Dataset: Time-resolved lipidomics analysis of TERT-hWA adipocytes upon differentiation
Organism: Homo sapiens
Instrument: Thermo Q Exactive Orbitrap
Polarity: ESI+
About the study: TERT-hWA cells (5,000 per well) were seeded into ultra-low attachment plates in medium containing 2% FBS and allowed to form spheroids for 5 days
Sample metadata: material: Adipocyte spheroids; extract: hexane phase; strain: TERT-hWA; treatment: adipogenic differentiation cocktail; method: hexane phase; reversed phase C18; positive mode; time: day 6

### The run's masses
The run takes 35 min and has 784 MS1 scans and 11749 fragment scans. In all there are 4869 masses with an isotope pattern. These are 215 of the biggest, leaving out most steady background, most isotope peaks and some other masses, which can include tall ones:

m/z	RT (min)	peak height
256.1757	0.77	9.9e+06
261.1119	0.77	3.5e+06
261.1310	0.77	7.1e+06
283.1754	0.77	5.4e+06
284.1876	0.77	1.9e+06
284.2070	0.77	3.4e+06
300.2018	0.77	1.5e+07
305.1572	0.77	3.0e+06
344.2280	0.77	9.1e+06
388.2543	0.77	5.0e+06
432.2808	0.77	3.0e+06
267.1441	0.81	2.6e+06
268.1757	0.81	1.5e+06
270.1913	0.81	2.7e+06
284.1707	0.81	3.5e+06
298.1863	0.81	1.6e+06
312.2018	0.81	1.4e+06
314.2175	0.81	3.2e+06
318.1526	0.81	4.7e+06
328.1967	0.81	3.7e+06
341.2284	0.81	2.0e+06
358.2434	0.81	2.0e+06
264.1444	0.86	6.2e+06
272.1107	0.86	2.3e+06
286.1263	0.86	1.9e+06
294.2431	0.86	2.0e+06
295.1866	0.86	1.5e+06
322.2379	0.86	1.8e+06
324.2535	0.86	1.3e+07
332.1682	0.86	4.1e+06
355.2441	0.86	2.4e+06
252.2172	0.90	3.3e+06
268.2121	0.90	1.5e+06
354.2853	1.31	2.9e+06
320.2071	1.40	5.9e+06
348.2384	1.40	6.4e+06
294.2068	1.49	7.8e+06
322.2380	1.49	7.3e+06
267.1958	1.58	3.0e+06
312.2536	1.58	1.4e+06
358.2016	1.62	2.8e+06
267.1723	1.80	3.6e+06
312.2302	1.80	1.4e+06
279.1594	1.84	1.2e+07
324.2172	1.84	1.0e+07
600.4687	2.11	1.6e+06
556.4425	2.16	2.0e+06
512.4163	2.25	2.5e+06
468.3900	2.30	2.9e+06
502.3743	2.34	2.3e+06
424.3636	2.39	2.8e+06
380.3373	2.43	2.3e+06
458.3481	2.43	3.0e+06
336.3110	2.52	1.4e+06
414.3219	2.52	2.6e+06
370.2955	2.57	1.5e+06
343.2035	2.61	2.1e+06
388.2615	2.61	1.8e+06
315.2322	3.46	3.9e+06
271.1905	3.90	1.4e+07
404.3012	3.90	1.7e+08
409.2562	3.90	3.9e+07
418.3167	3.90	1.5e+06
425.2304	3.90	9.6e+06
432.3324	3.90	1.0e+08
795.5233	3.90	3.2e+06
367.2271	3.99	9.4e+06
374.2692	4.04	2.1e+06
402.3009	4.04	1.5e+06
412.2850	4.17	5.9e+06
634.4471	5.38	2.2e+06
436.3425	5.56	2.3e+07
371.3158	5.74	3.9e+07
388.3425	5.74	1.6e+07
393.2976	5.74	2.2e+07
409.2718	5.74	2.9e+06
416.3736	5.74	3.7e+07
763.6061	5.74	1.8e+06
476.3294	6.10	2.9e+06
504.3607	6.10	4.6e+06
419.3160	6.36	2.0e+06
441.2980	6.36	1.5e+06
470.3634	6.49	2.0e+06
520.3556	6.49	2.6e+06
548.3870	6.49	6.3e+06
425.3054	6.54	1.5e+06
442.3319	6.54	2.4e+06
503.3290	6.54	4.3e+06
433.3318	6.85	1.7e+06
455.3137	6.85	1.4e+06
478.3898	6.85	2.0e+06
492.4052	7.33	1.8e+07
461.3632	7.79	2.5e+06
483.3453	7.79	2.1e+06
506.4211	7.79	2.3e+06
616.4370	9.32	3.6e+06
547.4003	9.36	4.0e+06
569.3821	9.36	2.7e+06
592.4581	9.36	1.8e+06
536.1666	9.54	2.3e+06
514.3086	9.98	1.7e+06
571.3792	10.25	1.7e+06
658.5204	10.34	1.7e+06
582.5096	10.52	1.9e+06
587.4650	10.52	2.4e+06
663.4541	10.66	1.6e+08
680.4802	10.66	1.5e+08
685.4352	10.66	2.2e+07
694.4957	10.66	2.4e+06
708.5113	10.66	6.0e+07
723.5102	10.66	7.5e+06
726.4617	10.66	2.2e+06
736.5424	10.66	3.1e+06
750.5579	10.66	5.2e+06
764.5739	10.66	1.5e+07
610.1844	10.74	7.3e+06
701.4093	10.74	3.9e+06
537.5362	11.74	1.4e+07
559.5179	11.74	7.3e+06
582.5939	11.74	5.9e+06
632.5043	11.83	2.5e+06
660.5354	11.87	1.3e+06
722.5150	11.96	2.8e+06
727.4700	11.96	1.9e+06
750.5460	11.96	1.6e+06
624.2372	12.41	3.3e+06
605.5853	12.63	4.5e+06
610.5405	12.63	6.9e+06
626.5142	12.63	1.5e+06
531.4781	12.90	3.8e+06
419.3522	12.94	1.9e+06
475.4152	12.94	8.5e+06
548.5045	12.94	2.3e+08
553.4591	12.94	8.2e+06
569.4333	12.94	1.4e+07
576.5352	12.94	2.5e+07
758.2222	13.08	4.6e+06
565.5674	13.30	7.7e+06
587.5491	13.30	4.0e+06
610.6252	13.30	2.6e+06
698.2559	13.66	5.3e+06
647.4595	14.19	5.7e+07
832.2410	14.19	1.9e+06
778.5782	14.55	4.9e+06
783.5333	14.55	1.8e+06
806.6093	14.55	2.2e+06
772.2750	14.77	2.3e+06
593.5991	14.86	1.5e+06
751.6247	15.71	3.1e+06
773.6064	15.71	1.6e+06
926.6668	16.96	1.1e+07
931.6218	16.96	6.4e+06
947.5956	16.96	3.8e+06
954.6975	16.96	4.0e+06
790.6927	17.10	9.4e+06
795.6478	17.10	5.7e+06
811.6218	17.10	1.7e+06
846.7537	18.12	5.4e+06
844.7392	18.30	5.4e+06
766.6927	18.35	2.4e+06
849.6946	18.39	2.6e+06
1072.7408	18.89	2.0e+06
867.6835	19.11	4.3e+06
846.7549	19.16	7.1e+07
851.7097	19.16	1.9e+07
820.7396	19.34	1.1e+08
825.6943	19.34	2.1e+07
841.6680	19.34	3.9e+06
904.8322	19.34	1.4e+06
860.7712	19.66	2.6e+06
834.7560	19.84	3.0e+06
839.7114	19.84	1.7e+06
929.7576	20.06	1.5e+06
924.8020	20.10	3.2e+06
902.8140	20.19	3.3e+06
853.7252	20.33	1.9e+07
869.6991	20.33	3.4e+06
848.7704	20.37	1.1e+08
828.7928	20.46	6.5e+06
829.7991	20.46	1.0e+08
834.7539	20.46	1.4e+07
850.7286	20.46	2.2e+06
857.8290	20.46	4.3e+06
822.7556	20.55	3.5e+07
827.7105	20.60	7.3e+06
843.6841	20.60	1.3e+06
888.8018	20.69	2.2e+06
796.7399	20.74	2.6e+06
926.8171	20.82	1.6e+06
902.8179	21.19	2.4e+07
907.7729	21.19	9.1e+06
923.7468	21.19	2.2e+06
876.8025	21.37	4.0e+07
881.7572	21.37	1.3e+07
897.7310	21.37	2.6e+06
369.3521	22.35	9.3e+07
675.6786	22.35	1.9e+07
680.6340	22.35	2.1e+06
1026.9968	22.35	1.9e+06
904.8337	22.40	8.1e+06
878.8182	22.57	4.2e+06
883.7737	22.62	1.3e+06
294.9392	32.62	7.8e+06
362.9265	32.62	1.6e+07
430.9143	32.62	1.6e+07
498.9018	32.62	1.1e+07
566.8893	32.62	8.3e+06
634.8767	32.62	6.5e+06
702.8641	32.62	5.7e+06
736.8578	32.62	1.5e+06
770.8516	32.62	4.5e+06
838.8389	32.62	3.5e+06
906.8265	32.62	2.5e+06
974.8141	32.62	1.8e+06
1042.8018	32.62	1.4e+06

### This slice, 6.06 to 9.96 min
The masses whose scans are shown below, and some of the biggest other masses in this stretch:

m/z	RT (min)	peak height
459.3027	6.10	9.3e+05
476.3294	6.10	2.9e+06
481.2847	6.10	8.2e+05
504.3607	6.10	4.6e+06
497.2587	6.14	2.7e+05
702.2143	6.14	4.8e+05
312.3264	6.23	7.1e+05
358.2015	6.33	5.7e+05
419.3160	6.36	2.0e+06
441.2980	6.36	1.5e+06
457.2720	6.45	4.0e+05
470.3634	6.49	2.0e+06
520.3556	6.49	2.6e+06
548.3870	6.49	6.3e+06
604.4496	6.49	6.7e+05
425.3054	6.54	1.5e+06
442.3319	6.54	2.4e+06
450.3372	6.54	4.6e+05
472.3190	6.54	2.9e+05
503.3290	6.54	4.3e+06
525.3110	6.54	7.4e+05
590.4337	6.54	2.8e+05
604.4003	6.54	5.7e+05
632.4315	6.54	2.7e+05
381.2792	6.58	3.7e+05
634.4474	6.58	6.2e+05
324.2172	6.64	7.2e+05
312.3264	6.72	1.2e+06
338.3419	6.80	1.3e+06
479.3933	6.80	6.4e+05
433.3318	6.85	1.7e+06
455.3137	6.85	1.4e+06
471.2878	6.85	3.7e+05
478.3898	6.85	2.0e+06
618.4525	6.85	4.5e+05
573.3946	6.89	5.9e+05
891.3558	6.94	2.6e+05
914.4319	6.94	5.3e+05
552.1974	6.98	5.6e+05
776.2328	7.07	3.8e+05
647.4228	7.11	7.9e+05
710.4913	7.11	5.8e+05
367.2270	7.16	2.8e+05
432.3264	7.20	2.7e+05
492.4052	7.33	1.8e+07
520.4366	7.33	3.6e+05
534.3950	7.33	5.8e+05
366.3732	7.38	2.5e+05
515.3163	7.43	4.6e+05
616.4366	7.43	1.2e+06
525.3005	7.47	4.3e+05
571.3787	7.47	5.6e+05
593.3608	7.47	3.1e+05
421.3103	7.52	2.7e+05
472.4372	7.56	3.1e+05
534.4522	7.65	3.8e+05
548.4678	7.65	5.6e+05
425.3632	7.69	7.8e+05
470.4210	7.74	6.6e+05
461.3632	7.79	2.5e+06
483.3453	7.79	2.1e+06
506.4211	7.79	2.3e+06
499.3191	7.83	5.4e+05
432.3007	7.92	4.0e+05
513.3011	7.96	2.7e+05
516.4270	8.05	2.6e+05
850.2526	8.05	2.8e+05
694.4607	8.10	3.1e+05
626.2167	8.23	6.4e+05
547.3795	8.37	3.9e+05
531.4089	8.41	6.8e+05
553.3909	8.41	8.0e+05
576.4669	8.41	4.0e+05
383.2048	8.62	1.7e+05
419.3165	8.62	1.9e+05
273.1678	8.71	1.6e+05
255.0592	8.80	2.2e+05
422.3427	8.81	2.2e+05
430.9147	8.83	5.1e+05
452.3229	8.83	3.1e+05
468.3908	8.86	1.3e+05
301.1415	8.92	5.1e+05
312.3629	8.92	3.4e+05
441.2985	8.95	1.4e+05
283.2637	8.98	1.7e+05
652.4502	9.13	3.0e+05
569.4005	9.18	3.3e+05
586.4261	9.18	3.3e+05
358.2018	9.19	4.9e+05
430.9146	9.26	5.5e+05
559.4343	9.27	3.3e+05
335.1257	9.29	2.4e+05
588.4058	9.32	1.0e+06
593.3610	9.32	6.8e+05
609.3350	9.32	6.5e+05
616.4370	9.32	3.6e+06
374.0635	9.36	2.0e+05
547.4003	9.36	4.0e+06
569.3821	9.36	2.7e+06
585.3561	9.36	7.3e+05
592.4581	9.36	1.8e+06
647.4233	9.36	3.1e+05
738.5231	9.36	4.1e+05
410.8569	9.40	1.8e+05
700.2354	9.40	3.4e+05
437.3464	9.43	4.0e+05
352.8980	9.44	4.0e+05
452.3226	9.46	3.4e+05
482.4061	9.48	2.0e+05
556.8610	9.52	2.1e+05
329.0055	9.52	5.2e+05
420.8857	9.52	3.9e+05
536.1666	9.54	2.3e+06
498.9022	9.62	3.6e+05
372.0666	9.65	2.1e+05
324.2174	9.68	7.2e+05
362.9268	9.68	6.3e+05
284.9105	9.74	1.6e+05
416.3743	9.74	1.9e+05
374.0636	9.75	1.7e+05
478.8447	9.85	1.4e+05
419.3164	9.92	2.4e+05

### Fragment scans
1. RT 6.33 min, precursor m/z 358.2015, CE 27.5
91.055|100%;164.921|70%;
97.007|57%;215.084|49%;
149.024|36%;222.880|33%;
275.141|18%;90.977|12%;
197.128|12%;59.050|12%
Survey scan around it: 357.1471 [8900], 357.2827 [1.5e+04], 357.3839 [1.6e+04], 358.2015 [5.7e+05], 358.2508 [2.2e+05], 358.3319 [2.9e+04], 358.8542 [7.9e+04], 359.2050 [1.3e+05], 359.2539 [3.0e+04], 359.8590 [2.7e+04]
Tentative composition C21H28NO4+. The call may need more than this one scan. Much of the strong signal is not assigned to this ion.

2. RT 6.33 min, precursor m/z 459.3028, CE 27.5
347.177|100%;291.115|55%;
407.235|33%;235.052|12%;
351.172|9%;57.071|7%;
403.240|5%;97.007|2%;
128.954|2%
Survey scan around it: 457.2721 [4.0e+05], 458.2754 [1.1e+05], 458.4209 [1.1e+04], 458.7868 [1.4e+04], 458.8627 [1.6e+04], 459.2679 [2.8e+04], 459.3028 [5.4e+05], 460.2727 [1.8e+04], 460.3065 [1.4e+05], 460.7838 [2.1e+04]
Tentative composition C28H44O3P+.

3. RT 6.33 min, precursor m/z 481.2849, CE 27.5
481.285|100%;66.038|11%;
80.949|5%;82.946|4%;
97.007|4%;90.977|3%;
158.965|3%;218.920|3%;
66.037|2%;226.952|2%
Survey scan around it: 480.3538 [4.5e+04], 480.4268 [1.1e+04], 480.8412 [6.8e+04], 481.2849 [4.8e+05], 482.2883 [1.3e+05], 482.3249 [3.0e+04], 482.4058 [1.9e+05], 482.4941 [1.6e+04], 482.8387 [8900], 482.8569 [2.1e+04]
Elutes with scan 2, and together they fit one molecule, C28H43O3P, as [M+H]+ there and [M+Na]+ here. So this ion is probably C28H43NaO3P+.

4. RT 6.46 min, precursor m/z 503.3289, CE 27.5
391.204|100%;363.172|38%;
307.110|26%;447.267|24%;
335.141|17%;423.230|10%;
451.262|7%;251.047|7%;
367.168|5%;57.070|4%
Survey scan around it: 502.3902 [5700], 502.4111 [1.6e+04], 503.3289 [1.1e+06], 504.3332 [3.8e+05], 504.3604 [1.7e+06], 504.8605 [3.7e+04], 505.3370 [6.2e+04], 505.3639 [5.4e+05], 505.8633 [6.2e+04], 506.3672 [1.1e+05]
[M+H]+ of C30H47O4P; best candidate, uncertain: bis(2,4-ditert-butylphenyl) ethyl phosphate, CCOP(=O)(Oc1ccc(C(C)(C)C)cc1C(C)(C)C)Oc1ccc(C(C)(C)C)cc1C(C)(C)C. Confidence 0.66. Likely class: Organic phosphoric acids and derivatives.
Peaks: 57.070 C4H9+ | 251.047 C12H12O4P+ | 307.110 C16H20O4P+ | 391.204 C22H32O4P+ | 447.267 C26H40O4P+
Chance of each structure for C30H47O4P [M+H]+: bis(2,4-ditert-butylphenyl) ethyl phosphate, CCOP(=O)(Oc1ccc(C(C)(C)C)cc1C(C)(C)C)Oc1ccc(C(C)(C)C)cc1C(C)(C)C (0.66) | not listed (0.34)

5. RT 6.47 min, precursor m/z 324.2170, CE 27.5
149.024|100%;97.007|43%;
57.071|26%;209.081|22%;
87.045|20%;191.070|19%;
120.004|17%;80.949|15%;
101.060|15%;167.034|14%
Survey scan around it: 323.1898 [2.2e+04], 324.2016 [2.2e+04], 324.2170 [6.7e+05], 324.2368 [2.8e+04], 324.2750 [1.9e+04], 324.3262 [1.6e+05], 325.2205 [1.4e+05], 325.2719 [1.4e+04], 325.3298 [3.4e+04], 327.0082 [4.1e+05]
Likely formula C18H26O4 ([M+NH4]+, ion C18H30NO4+). Confidence 0.71. Likely class: Benzene and substituted derivatives.
Peaks: 57.071 C4H9+ | 87.045 C4H7O2+ | 101.060 C5H9O2+ | 149.024 C8H5O3+ | 167.034 C8H7O4+ | 209.081 C11H13O4+
Chance of each structure for C18H26O4 [M+NH4]+: 2-O-heptyl 1-O-propyl benzene-1,2-dicarboxylate, CCCCCCCOC(=O)c1ccccc1C(=O)OCCC (0.16) | CCCOC(=O)c1ccccc1C(=O)OC(C(C)C)C(C)C (0.06) | 4-O-heptyl 1-O-propyl benzene-1,4-dicarboxylate, CCCCCCCOC(=O)c1ccc(C(=O)OCCC)cc1 (0.05) | 3-O-heptyl 1-O-propyl benzene-1,3-dicarboxylate, CCCCCCCOC(=O)c1cccc(C(=O)OCCC)c1 (0.03) | not listed (0.70)

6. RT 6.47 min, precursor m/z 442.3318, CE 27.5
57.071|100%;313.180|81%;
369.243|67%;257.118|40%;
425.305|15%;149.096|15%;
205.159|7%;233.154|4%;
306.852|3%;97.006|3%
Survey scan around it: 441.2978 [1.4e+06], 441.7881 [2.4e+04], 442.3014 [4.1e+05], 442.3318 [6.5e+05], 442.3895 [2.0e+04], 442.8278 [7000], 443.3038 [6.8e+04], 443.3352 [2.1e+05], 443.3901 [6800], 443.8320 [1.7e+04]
Likely formula C28H40O3 ([M+NH4]+, ion C28H44NO3+). Confidence 0.86.
Peaks: 57.071 C4H9+ | 149.096 C10H13O+ | 205.159 C14H21O+ | 257.118 C16H17O3+ | 313.180 C20H25O3+ | 369.243 C24H33O3+
Chance of each structure for C28H40O3 [M+NH4]+: CC(C)=C(c1ccccc1)C1(OOC(C)(C)C)C=C(C(C)(C)C)C(=O)C(C(C)(C)C)=C1 (0.04) | CC(C)=C(C1=CC(OOC(C)(C)C)(C(C)(C)C)C(=O)C(C(C)(C)C)=C1)c1ccccc1 (0.04) | CC(C)=C(C1=CC(OOC(C)(C)C)(C(C)(C)C)C=C(C(C)(C)C)C1=O)c1ccccc1 (0.04) | not listed (0.88)

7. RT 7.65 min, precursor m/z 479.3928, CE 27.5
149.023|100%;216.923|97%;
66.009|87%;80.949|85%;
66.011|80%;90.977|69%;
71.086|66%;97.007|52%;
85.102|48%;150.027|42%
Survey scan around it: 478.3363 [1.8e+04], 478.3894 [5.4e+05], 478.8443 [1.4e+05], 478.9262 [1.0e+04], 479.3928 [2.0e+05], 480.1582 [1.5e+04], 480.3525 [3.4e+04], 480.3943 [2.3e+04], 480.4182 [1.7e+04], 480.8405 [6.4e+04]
Tentative composition C29H52NO4+. What was isolated is the M+1 isotope of that ion.

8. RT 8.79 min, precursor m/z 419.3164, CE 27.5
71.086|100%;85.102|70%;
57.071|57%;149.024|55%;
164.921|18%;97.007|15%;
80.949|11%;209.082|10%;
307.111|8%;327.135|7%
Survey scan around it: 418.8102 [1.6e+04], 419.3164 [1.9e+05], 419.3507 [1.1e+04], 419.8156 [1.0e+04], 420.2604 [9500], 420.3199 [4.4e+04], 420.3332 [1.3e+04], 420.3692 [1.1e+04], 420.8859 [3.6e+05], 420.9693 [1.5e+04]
Low-mass fragments fit 85.102 C6H13+, 71.086 C5H11+. No confident formula. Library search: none.

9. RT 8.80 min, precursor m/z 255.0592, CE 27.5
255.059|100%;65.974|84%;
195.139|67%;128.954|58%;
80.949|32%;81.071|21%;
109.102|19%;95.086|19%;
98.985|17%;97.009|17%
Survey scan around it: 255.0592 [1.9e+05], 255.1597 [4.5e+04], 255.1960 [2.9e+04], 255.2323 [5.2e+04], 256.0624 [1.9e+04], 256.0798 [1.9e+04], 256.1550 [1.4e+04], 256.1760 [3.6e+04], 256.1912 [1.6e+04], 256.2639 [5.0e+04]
No confident formula. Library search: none.

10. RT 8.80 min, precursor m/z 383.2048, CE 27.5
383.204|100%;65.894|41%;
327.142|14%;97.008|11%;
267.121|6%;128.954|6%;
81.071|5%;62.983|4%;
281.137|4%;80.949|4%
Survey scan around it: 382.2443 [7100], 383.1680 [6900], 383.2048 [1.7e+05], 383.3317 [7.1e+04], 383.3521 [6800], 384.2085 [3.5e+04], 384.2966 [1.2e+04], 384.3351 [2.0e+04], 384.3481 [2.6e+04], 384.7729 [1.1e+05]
Tentative composition C18H32NaO7+.

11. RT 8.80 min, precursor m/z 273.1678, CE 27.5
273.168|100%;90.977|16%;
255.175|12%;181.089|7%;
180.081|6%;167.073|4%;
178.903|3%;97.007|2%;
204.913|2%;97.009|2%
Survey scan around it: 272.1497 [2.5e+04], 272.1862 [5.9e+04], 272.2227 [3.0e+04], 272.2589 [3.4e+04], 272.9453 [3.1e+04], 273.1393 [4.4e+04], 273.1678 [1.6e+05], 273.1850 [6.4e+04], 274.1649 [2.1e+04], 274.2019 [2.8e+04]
Ion formula C12H26NaO5+; adduct and structure open. This ion alone may not settle the call. The spectrum may be mixed.

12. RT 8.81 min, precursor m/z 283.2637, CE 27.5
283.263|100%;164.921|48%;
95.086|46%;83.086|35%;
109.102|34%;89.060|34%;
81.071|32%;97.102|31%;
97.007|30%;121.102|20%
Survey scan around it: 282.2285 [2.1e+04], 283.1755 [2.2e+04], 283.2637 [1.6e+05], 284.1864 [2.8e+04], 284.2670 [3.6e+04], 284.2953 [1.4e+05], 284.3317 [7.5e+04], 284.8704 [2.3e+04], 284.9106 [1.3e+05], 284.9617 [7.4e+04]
Likely formula C18H34O2 ([M+H]+, ion C18H35O2+). Confidence 0.92.
Peaks: 81.071 C6H9+ | 83.086 C6H11+ | 95.086 C7H11+ | 97.102 C7H13+ | 109.102 C8H13+ | 121.102 C9H13+ | 283.263 C18H35O2+ (precursor)

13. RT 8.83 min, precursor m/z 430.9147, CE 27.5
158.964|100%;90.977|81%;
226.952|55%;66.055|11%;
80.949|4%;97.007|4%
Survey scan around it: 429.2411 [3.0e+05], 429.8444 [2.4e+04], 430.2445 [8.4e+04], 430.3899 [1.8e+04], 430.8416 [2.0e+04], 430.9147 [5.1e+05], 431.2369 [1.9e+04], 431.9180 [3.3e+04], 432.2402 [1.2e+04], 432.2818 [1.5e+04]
Likely salt cluster ion. Confidence 0.84.

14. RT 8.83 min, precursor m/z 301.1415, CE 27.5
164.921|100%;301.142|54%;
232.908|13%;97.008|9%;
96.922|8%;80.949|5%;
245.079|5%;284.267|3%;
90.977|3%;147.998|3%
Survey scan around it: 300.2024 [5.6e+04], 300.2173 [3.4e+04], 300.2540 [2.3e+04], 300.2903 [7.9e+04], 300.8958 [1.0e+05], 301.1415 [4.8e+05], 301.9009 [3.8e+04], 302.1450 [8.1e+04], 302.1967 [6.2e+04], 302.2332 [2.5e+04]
Ion formula C16H22NaO4+; adduct and structure open. This ion alone may not settle the call. Much of the strong signal is not assigned to this ion.

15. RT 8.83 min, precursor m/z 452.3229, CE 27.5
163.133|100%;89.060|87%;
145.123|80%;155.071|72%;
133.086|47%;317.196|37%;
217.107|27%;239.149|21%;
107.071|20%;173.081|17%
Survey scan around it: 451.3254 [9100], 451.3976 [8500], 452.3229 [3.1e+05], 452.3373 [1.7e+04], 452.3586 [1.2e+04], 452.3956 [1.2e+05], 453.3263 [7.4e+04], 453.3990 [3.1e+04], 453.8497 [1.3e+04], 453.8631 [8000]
Likely Bis[2-(2-butoxyethoxy)ethyl] hexandioate, CCCCOCCOCCOC(=O)CCCCC(=O)OCCOCCOCCCC (C22H42O8, [M+NH4]+). Confidence 0.72.
Peaks: 89.060 C4H9O2+ | 107.071 C4H11O3+ | 133.086 C6H13O3+ | 145.123 C8H17O2+ (*CCOCCOCCCC) | 155.071 C8H11O3+ | 163.133 C8H19O3+ (*OCCOCCOCCCC) | 173.081 C8H13O4+ | 217.107 C10H17O5+ | 239.149 C10H23O6+
Chance of each structure for C22H42O8 [M+NH4]+: Bis[2-(2-butoxyethoxy)ethyl] hexandioate, CCCCOCCOCCOC(=O)CCCCC(=O)OCCOCCOCCCC (0.72) | not listed (0.28)

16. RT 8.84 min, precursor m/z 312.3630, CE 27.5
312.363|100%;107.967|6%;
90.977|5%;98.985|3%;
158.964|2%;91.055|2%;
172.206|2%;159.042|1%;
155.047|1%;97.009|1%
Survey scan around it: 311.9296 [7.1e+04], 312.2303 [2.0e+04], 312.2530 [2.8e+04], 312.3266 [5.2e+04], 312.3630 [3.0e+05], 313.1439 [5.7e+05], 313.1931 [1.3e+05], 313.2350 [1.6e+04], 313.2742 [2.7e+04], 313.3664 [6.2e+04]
Low-mass fragments fit 172.206 C11H26N+, 91.055 C7H7+. Possible markers: 91.055 (benzyl or tropylium). No confident formula. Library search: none.

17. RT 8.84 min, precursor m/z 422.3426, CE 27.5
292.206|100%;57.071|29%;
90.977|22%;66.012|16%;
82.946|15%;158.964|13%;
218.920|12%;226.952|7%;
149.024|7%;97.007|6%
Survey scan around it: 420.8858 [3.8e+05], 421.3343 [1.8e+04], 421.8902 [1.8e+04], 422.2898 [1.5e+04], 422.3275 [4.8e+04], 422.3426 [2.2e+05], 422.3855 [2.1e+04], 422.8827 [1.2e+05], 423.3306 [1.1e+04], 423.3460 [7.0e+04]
Tentative formulas, best first: C29H44NO+ 0.80. The first would be C29H43NO as [M+H]+. Assuming C29H44NO+: assigned product ions: 292.206 C21H26N+, 57.071 C4H9+. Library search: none.

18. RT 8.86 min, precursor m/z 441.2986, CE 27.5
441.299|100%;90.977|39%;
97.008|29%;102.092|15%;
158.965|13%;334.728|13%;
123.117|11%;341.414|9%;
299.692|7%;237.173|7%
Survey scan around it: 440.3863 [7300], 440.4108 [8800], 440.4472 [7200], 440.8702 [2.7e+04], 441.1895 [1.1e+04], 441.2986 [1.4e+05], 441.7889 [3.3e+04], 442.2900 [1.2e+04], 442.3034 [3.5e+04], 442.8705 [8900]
Ion formula C26H42NaO4+; adduct and structure open. A better scan would help confirm this.

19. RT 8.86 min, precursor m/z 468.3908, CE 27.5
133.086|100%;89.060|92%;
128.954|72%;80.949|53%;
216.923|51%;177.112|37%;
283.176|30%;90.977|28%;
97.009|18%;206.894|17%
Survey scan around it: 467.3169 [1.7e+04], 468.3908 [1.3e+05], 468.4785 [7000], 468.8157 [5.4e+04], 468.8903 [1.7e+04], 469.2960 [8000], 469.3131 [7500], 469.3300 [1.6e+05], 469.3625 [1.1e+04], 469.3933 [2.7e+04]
Likely formula C24H50O7 ([M+NH4]+, ion C24H54NO7+). Much of the strong signal is not assigned to this ion.

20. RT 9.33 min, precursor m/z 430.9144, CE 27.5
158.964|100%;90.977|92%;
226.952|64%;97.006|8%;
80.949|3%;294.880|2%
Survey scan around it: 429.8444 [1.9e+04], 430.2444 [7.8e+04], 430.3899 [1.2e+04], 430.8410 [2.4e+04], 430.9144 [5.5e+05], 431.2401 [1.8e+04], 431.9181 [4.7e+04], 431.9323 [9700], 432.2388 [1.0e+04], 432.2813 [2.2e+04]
Likely salt cluster ion. Confidence 0.84.

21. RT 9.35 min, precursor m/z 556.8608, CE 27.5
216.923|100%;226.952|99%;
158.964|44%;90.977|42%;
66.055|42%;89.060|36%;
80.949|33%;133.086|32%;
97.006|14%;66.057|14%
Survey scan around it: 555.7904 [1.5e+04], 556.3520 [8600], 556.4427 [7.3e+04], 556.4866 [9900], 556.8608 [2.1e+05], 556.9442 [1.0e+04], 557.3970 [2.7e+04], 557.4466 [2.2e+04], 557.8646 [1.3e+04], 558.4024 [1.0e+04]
Likely inorganic or metal-containing ion. Confidence 0.80.

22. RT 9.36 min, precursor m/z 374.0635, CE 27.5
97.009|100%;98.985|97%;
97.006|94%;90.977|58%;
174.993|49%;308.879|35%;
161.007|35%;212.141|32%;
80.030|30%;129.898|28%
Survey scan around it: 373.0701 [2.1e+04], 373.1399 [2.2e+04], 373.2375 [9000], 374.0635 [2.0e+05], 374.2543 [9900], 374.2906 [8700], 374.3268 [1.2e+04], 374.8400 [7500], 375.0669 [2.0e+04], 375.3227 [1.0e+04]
Likely inorganic or metal-containing ion. A better scan would help confirm this. Confidence 0.78.

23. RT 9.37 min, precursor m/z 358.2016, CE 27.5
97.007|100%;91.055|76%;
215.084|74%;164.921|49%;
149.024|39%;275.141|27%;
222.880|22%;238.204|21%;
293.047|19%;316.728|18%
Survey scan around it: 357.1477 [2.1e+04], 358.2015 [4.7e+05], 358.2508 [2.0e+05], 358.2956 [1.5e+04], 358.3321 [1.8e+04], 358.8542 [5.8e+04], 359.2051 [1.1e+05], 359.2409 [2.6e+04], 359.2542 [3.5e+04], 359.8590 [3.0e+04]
Tentative composition C21H28NO4+. The call may need more than this one scan. Much of the strong signal is not assigned to this ion.

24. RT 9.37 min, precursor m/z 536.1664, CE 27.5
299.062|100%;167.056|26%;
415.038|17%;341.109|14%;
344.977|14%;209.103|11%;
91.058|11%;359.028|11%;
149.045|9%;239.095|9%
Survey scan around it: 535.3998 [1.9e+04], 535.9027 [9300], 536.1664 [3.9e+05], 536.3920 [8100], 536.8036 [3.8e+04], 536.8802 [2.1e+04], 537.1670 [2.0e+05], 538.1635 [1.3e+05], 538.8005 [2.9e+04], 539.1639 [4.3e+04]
Likely siloxane background ion. Confidence 0.95.

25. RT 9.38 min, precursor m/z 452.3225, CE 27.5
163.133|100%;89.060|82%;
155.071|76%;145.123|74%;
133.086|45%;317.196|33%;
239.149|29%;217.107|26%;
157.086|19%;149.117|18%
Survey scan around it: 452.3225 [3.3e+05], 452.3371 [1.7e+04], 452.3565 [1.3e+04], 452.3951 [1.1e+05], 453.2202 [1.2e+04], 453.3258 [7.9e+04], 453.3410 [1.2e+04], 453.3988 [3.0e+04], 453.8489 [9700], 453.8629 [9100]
Likely Bis[2-(2-butoxyethoxy)ethyl] hexandioate, CCCCOCCOCCOC(=O)CCCCC(=O)OCCOCCOCCCC (C22H42O8, [M+NH4]+). Confidence 0.71.
Peaks: 89.060 C4H9O2+ | 133.086 C6H13O3+ | 145.123 C8H17O2+ (*CCOCCOCCCC) | 149.117 C7H17O3+ | 155.071 C8H11O3+ | 157.086 C8H13O3+ | 163.133 C8H19O3+ (*OCCOCCOCCCC) | 217.107 C10H17O5+ | 239.149 C10H23O6+
Chance of each structure for C22H42O8 [M+NH4]+: Bis[2-(2-butoxyethoxy)ethyl] hexandioate, CCCCOCCOCCOC(=O)CCCCC(=O)OCCOCCOCCCC (0.71) | not listed (0.29)

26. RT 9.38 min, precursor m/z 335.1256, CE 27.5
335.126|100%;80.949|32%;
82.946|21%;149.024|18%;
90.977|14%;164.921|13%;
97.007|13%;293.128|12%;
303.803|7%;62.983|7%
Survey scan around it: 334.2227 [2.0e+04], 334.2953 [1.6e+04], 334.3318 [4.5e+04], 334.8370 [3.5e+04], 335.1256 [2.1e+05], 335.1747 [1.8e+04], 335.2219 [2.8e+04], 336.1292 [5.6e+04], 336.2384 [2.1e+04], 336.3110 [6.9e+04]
Ion formula C19H20NaO4+; adduct and structure open. This ion alone may not settle the call.

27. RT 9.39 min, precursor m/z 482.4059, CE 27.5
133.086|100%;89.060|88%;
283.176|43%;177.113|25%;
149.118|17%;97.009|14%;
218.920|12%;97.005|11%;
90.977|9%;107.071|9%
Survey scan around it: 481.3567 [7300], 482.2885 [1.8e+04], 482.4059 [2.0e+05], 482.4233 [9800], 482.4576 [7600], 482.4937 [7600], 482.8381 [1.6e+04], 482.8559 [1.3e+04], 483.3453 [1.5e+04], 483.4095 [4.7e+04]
Likely formula C25H52O7 ([M+NH4]+, ion C25H56NO7+). Confidence 0.88.
Peaks: 107.071 C4H11O3+ | 149.118 C7H17O3+ | 283.176 C12H27O7+
Chance of each structure for C25H52O7 [M+NH4]+: CCCCCCCCCCCCCOCCOCCOCCOCCOCCOCCO (0.27) | CCCCCCCCCCCC(C)OCCOCCOCCOCCOCCOCCO (in silico) (0.08) | not listed (0.65)

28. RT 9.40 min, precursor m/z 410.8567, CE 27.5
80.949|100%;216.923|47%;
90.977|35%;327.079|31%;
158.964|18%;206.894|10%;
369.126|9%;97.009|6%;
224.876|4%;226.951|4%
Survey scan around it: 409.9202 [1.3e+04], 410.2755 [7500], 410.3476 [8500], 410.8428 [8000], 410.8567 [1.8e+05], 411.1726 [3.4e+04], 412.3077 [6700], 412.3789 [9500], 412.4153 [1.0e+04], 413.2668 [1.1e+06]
Likely inorganic or metal-containing ion. Confidence 0.80.

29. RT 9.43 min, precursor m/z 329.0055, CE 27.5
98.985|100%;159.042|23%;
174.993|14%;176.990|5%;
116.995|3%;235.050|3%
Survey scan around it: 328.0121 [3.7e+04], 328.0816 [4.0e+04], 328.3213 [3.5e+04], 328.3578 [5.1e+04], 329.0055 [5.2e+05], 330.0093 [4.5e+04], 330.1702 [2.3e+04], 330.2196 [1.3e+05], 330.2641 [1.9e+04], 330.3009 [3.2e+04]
Tentative composition C9H19Cl3O4P+. What was isolated is the M+2 isotope of that ion.

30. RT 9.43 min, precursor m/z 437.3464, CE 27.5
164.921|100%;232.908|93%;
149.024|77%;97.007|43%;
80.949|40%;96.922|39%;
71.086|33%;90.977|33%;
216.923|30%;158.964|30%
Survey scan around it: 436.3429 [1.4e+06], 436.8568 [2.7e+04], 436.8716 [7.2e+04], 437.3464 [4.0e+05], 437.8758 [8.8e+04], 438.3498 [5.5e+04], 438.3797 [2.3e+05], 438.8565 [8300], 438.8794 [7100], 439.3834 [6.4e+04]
Ion formula C26H46NO4+; adduct and structure open. What was isolated is the M+1 isotope of that ion.

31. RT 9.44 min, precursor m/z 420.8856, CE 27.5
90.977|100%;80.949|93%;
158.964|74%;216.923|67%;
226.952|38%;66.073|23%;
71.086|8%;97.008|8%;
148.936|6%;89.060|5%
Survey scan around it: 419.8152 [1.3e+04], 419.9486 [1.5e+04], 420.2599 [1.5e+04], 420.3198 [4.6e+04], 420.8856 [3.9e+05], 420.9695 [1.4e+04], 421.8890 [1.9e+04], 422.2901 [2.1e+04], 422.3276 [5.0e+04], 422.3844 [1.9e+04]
Likely inorganic or metal-containing ion. Confidence 0.80.

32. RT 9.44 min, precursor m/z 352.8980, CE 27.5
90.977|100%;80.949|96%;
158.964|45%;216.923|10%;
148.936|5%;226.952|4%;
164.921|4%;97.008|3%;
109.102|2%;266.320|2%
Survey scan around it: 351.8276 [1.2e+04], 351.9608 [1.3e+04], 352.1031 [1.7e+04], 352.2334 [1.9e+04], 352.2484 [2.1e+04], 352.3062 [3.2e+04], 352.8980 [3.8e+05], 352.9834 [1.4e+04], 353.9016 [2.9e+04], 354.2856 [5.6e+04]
Likely inorganic or metal-containing ion. Confidence 0.80.

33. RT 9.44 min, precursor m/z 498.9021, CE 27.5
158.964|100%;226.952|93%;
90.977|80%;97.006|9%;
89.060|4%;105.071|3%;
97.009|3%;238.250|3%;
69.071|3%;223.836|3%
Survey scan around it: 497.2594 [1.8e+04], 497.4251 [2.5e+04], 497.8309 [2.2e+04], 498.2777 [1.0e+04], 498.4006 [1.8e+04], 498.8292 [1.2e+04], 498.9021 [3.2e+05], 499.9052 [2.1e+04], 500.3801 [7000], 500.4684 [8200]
Likely salt cluster ion. Confidence 0.96.

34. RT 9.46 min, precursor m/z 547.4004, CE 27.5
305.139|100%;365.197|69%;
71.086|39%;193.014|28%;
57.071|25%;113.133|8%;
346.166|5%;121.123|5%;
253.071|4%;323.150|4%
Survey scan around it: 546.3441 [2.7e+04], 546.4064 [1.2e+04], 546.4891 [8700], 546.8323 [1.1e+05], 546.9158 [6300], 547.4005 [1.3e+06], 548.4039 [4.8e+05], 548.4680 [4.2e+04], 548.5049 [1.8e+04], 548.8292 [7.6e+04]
[M+H]+ of C33H54O6; probably Tris(2-ethylhexyl)trimellitate, CCCCC(CC)COC(=O)c1ccc(C(=O)OCC(CC)CCCC)c(C(=O)OCC(CC)CCCC)c1 or a near isomer. Confidence 0.84.
Peaks: 57.071 C4H9+ | 71.086 C5H11+ | 113.133 C8H17+ | 193.014 C9H5O5+ | 253.071 C12H13O6+ | 305.139 C17H21O5+ | 365.197 C20H29O6+
Chance of each structure for C33H54O6 [M+H]+: Tris(2-ethylhexyl)trimellitate, CCCCC(CC)COC(=O)c1ccc(C(=O)OCC(CC)CCCC)c(C(=O)OCC(CC)CCCC)c1 (0.35) | trioctyl benzene-1,2,4-tricarboxylate, CCCCCCCCOC(=O)c1ccc(C(=O)OCCCCCCCC)c(C(=O)OCCCCCCCC)c1 (0.17) | tris(6-methylheptyl) benzene-1,2,4-tricarboxylate, CC(C)CCCCCOC(=O)c1ccc(C(=O)OCCCCCC(C)C)c(C(=O)OCCCCCC(C)C)c1 (0.12) | tris(6-methylheptyl) benzene-1,3,5-tricarboxylate, CC(C)CCCCCOC(=O)c1cc(C(=O)OCCCCCC(C)C)cc(C(=O)OCCCCCC(C)C)c1 (0.04) | not listed (0.32)

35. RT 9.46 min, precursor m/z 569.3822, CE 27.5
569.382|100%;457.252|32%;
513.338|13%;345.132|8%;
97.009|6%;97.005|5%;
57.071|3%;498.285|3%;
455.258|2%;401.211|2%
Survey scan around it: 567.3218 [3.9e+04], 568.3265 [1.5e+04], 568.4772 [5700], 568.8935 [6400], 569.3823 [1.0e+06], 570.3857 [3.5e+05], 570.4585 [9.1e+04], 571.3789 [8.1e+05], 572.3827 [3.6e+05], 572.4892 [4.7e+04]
Elutes with scan 34, and the two masses fit one molecule, C33H54O6, as [M+H]+ there and [M+Na]+ here. The ion is then C33H54NaO6+.

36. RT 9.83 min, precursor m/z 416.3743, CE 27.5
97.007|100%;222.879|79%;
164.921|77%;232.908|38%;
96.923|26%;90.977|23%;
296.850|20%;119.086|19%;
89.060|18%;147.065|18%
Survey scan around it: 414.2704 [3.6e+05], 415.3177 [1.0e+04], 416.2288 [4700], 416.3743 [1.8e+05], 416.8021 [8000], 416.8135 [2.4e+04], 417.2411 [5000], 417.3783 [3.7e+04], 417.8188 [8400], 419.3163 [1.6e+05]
Tentative composition C24H50NO4+. A better scan would help confirm this. Much of the strong signal is not assigned to this ion.

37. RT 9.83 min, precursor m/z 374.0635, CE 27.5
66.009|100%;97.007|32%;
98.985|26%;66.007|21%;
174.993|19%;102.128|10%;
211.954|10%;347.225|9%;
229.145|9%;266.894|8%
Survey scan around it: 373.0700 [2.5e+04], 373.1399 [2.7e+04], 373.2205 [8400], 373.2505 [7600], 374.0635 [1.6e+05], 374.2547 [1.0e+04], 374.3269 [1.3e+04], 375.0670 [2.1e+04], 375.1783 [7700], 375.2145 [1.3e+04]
Likely inorganic or metal-containing ion. A better scan would help confirm this. Confidence 0.78.

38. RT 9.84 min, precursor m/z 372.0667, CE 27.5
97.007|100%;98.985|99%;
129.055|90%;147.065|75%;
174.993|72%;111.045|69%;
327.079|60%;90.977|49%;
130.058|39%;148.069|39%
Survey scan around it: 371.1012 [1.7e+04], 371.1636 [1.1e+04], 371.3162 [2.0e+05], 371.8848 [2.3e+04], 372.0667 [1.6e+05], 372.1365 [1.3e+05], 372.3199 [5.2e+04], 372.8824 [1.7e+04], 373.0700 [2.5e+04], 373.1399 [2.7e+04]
Low-mass fragments fit 129.055 C6H9O3+, 111.045 C6H7O2+. No confident formula. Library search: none. The spectrum may be mixed.

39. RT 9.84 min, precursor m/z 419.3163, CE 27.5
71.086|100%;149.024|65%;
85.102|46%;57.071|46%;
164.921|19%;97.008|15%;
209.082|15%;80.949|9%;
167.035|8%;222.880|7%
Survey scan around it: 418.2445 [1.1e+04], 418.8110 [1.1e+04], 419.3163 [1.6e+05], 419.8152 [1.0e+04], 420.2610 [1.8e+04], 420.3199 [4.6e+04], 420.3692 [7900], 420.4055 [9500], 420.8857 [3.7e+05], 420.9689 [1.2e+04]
Tentative formulas, best first: C26H43O4+ 0.79. The first would be C26H42O4 as [M+H]+. Assuming C26H43O4+: assigned ions: 209.082 C11H13O4+, 167.035 C8H7O4+, 149.024 C8H5O3+, 85.102 C6H13+, 71.086 C5H11+, 57.071 C4H9+. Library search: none.

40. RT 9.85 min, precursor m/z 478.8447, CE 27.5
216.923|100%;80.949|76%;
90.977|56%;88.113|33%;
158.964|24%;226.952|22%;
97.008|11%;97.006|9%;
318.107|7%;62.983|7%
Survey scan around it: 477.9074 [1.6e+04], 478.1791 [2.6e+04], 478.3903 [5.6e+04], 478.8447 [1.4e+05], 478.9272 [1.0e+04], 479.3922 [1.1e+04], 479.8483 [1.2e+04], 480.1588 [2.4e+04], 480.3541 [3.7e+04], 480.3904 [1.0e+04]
Likely inorganic or metal-containing ion. Confidence 0.80.

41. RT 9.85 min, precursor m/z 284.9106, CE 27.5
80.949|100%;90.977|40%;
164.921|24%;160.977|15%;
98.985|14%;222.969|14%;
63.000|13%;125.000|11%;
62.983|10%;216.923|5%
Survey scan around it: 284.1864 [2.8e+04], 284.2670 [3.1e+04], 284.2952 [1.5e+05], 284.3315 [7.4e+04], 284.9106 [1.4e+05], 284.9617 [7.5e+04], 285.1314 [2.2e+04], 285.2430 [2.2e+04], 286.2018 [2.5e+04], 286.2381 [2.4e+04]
Likely inorganic or metal-containing ion. Confidence 0.80. The spectrum may be mixed.

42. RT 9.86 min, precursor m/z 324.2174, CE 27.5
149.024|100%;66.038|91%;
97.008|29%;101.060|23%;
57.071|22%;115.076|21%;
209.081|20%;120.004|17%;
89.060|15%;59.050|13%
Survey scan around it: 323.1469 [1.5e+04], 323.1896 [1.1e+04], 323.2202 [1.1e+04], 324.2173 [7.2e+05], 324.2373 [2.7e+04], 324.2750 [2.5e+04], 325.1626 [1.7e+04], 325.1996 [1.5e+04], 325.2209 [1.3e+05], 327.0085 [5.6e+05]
Tentative composition C18H30NO4+. Confidence 0.88. Likely class: Benzene and substituted derivatives.
Peaks: 57.071 C4H9+ | 59.050 C3H7O+ | 101.060 C5H9O2+ | 115.076 C6H11O2+ | 149.024 C8H5O3+ | 209.081 C11H13O4+

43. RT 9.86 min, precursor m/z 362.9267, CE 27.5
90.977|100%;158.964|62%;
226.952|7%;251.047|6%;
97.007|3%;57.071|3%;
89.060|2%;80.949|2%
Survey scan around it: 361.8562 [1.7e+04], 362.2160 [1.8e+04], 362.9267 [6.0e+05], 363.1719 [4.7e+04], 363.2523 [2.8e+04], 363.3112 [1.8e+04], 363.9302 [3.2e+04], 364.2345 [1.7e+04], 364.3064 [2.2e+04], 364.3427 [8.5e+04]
Likely salt cluster ion. Confidence 0.94.

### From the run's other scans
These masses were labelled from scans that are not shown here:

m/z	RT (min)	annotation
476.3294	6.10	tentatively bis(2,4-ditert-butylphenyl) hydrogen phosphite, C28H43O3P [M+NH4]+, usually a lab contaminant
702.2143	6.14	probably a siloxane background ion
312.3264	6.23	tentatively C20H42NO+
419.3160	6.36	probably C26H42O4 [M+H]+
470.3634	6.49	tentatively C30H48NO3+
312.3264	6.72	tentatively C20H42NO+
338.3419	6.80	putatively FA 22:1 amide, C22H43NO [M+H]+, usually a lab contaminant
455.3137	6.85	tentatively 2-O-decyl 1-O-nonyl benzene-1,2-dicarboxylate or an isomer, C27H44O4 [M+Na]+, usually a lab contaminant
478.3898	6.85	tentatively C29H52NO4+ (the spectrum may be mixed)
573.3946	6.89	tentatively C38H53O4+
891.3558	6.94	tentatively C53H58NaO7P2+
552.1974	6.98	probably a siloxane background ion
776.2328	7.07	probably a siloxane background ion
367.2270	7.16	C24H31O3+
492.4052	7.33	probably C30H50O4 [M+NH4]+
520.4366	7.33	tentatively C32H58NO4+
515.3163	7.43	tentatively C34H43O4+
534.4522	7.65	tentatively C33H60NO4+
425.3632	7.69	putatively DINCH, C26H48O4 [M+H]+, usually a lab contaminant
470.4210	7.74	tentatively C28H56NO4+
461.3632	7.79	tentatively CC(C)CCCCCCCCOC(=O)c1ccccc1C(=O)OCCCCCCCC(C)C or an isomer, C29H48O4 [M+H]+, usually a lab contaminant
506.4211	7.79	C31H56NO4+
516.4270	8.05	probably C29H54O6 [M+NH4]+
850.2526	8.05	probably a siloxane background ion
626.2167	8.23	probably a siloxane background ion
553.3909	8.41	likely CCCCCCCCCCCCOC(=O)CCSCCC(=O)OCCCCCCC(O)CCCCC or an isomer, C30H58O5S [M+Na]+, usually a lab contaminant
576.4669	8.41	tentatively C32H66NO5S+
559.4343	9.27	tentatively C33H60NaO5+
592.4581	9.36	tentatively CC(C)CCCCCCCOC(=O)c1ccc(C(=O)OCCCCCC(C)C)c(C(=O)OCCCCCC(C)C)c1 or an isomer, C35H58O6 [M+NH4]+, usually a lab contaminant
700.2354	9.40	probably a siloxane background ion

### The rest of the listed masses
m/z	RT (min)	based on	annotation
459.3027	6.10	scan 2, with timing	probably [M+H]+ of the molecule that gives 476.3294 (C28H43O3P), usually a lab contaminant
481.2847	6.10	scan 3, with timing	probably [M+Na]+ of the molecule that gives 476.3294 (C28H43O3P), usually a lab contaminant
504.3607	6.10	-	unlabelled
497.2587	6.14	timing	probably [M+K]+ of the molecule that gives 476.3294 (C28H43O3P), usually a lab contaminant
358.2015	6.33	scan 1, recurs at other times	tentatively C21H28NO4+ (the spectrum may be mixed) (perhaps background, or a peak's tail)
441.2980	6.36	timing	probably [M+Na]+ of the molecule that gives 419.3160 (C26H42O4)
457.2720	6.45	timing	probably [M+K]+ of the molecule that gives 419.3160 (C26H42O4)
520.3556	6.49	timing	probably [M+NH4]+ of the molecule that gives 503.3290 (tentatively bis(2,4-ditert-butylphenyl) ethyl phosphate), usually a lab contaminant
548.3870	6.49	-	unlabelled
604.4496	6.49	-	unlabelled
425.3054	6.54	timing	probably [M+H]+ of the molecule that gives 442.3319 (C28H40O3)
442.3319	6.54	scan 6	probably C28H40O3 [M+NH4]+
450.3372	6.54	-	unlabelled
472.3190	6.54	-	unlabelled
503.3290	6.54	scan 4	tentatively bis(2,4-ditert-butylphenyl) ethyl phosphate, C30H47O4P [M+H]+, usually a lab contaminant
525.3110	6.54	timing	probably [M+Na]+ of the molecule that gives 503.3290 (tentatively bis(2,4-ditert-butylphenyl) ethyl phosphate), usually a lab contaminant
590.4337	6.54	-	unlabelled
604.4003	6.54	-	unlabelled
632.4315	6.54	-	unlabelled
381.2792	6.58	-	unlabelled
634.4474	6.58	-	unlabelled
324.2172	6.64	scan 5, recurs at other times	probably C18H26O4 [M+NH4]+ (perhaps background, or a peak's tail)
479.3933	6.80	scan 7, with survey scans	probably an isotope peak of 478.3898
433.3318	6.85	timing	probably [M+H]+ of the molecule that gives 455.3137 (C27H44O4), usually a lab contaminant
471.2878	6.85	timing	probably [M+K]+ of the molecule that gives 455.3137 (C27H44O4), usually a lab contaminant
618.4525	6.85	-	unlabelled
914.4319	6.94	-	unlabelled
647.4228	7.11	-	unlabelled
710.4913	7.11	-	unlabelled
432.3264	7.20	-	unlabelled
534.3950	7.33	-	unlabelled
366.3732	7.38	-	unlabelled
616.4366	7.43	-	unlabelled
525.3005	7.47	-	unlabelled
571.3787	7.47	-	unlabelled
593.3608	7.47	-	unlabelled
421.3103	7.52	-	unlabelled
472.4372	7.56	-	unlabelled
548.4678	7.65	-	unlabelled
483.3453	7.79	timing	probably [M+Na]+ of the molecule that gives 461.3632 (C29H48O4), usually a lab contaminant
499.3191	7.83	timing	probably [M+K]+ of the molecule that gives 461.3632 (C29H48O4), usually a lab contaminant
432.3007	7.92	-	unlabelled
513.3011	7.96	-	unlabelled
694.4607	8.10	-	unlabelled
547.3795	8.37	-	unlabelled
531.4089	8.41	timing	probably [M+H]+ of the molecule that gives 553.3909 (likely CCCCCCCCCCCCOC(=O)CCSCCC(=O)OCCCCCCC(O)CCCCC or an isomer), usually a lab contaminant
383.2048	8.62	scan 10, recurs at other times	tentatively C18H32NaO7+ (perhaps background, or a peak's tail)
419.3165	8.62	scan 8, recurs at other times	unlabelled (perhaps background, or a peak's tail)
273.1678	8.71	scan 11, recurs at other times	probably C12H26NaO5+ (the spectrum may be mixed) (perhaps background, or a peak's tail)
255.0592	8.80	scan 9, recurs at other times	unlabelled (perhaps background, or a peak's tail)
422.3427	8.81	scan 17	unlabelled
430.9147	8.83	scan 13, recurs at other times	probably a salt cluster ion (perhaps background, or a peak's tail)
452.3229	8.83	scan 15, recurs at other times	likely Bis[2-(2-butoxyethoxy)ethyl] hexandioate, C22H42O8 [M+NH4]+, usually a lab contaminant (perhaps background, or a peak's tail)
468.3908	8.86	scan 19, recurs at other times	probably C24H50O7 [M+NH4]+ (the spectrum may be mixed) (perhaps background, or a peak's tail)
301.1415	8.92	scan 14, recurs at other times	probably C16H22NaO4+ (the spectrum may be mixed) (perhaps background, or a peak's tail)
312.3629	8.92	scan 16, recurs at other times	unlabelled (perhaps background, or a peak's tail)
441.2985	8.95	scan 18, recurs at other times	probably C26H42NaO4+ (perhaps background, or a peak's tail)
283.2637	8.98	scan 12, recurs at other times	probably C18H34O2 [M+H]+ (perhaps background, or a peak's tail)
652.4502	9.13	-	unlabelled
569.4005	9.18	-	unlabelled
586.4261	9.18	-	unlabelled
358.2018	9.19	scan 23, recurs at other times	tentatively C21H28NO4+ (the spectrum may be mixed) (perhaps background, or a peak's tail)
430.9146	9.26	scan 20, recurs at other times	probably a salt cluster ion (perhaps background, or a peak's tail)
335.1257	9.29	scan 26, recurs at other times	probably C19H20NaO4+ (perhaps background, or a peak's tail)
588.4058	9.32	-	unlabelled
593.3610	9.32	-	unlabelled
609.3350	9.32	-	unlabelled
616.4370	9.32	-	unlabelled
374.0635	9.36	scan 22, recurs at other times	probably an inorganic or metal-containing ion (perhaps background, or a peak's tail)
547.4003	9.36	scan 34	likely Tris(2-ethylhexyl)trimellitate or an isomer, C33H54O6 [M+H]+, usually a lab contaminant
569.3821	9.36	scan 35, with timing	probably [M+Na]+ of the molecule that gives 547.4003 (likely Tris(2-ethylhexyl)trimellitate or an isomer), usually a lab contaminant
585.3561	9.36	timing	probably [M+K]+ of the molecule that gives 547.4003 (likely Tris(2-ethylhexyl)trimellitate or an isomer), usually a lab contaminant
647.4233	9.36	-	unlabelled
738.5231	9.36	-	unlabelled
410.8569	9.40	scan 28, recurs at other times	probably an inorganic or metal-containing ion (perhaps background, or a peak's tail)
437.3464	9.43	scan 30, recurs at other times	perhaps an isotope peak of C26H46NO4+ (perhaps background, or a peak's tail)
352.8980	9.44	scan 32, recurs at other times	probably an inorganic or metal-containing ion (perhaps background, or a peak's tail)
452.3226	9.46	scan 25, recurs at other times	likely Bis[2-(2-butoxyethoxy)ethyl] hexandioate, C22H42O8 [M+NH4]+, usually a lab contaminant (perhaps background, or a peak's tail)
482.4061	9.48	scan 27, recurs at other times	probably C25H52O7 [M+NH4]+ (perhaps background, or a peak's tail)
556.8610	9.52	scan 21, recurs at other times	probably an inorganic or metal-containing ion (perhaps background, or a peak's tail)
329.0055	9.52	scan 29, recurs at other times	perhaps an isotope peak of C9H19Cl3O4P+ (perhaps background, or a peak's tail)
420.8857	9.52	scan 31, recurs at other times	probably an inorganic or metal-containing ion (perhaps background, or a peak's tail)
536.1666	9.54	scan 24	probably a siloxane background ion
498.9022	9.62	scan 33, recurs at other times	probably a salt cluster ion (perhaps background, or a peak's tail)
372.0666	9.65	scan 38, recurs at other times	unlabelled (perhaps background, or a peak's tail)
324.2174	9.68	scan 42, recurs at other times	tentatively C18H30NO4+ (perhaps background, or a peak's tail)
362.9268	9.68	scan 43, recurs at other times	probably a salt cluster ion (perhaps background, or a peak's tail)
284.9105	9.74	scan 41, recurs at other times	probably an inorganic or metal-containing ion (perhaps background, or a peak's tail)
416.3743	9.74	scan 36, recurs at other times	tentatively C24H50NO4+ (the spectrum may be mixed) (perhaps background, or a peak's tail)
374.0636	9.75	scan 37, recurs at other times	probably an inorganic or metal-containing ion (perhaps background, or a peak's tail)
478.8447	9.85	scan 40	probably an inorganic or metal-containing ion
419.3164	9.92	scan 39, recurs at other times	unlabelled (perhaps background, or a peak's tail)

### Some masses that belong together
- At 6.10 min, 4 masses probably come from one molecule, tentatively bis(2,4-ditert-butylphenyl) hydrogen phosphite (C28H43O3P), usually a lab contaminant: 476.3294 [M+NH4]+, 459.3027 [M+H]+, 481.2847 [M+Na]+ and 497.2587 [M+K]+.
- At 6.36 min, 3 masses probably come from one molecule, C26H42O4: 419.3160 [M+H]+, 441.2980 [M+Na]+ and 457.2720 [M+K]+.
- At 6.54 min, 3 masses probably come from one molecule, tentatively bis(2,4-ditert-butylphenyl) ethyl phosphate (C30H47O4P), usually a lab contaminant: 503.3290 [M+H]+, 525.3110 [M+Na]+ and 520.3556 [M+NH4]+.
- At 6.54 min, 2 masses probably come from one molecule, C28H40O3: 442.3319 [M+NH4]+ and 425.3054 [M+H]+.
- At 6.85 min, 3 masses probably come from one molecule, tentatively 2-O-decyl 1-O-nonyl benzene-1,2-dicarboxylate or an isomer (C27H44O4), usually a lab contaminant: 455.3137 [M+Na]+, 433.3318 [M+H]+ and 471.2878 [M+K]+.
- At 7.79 min, 3 masses probably come from one molecule, tentatively CC(C)CCCCCCCCOC(=O)c1ccccc1C(=O)OCCCCCCCC(C)C or an isomer (C29H48O4), usually a lab contaminant: 461.3632 [M+H]+, 483.3453 [M+Na]+ and 499.3191 [M+K]+.
- At 8.41 min, 2 masses probably come from one molecule, likely CCCCCCCCCCCCOC(=O)CCSCCC(=O)OCCCCCCC(O)CCCCC or an isomer (C30H58O5S), usually a lab contaminant: 553.3909 [M+Na]+ and 531.4089 [M+H]+.
- At 9.36 min, 3 masses probably come from one molecule, likely Tris(2-ethylhexyl)trimellitate or an isomer (C33H54O6), usually a lab contaminant: 547.4003 [M+H]+, 569.3821 [M+Na]+ and 585.3561 [M+K]+.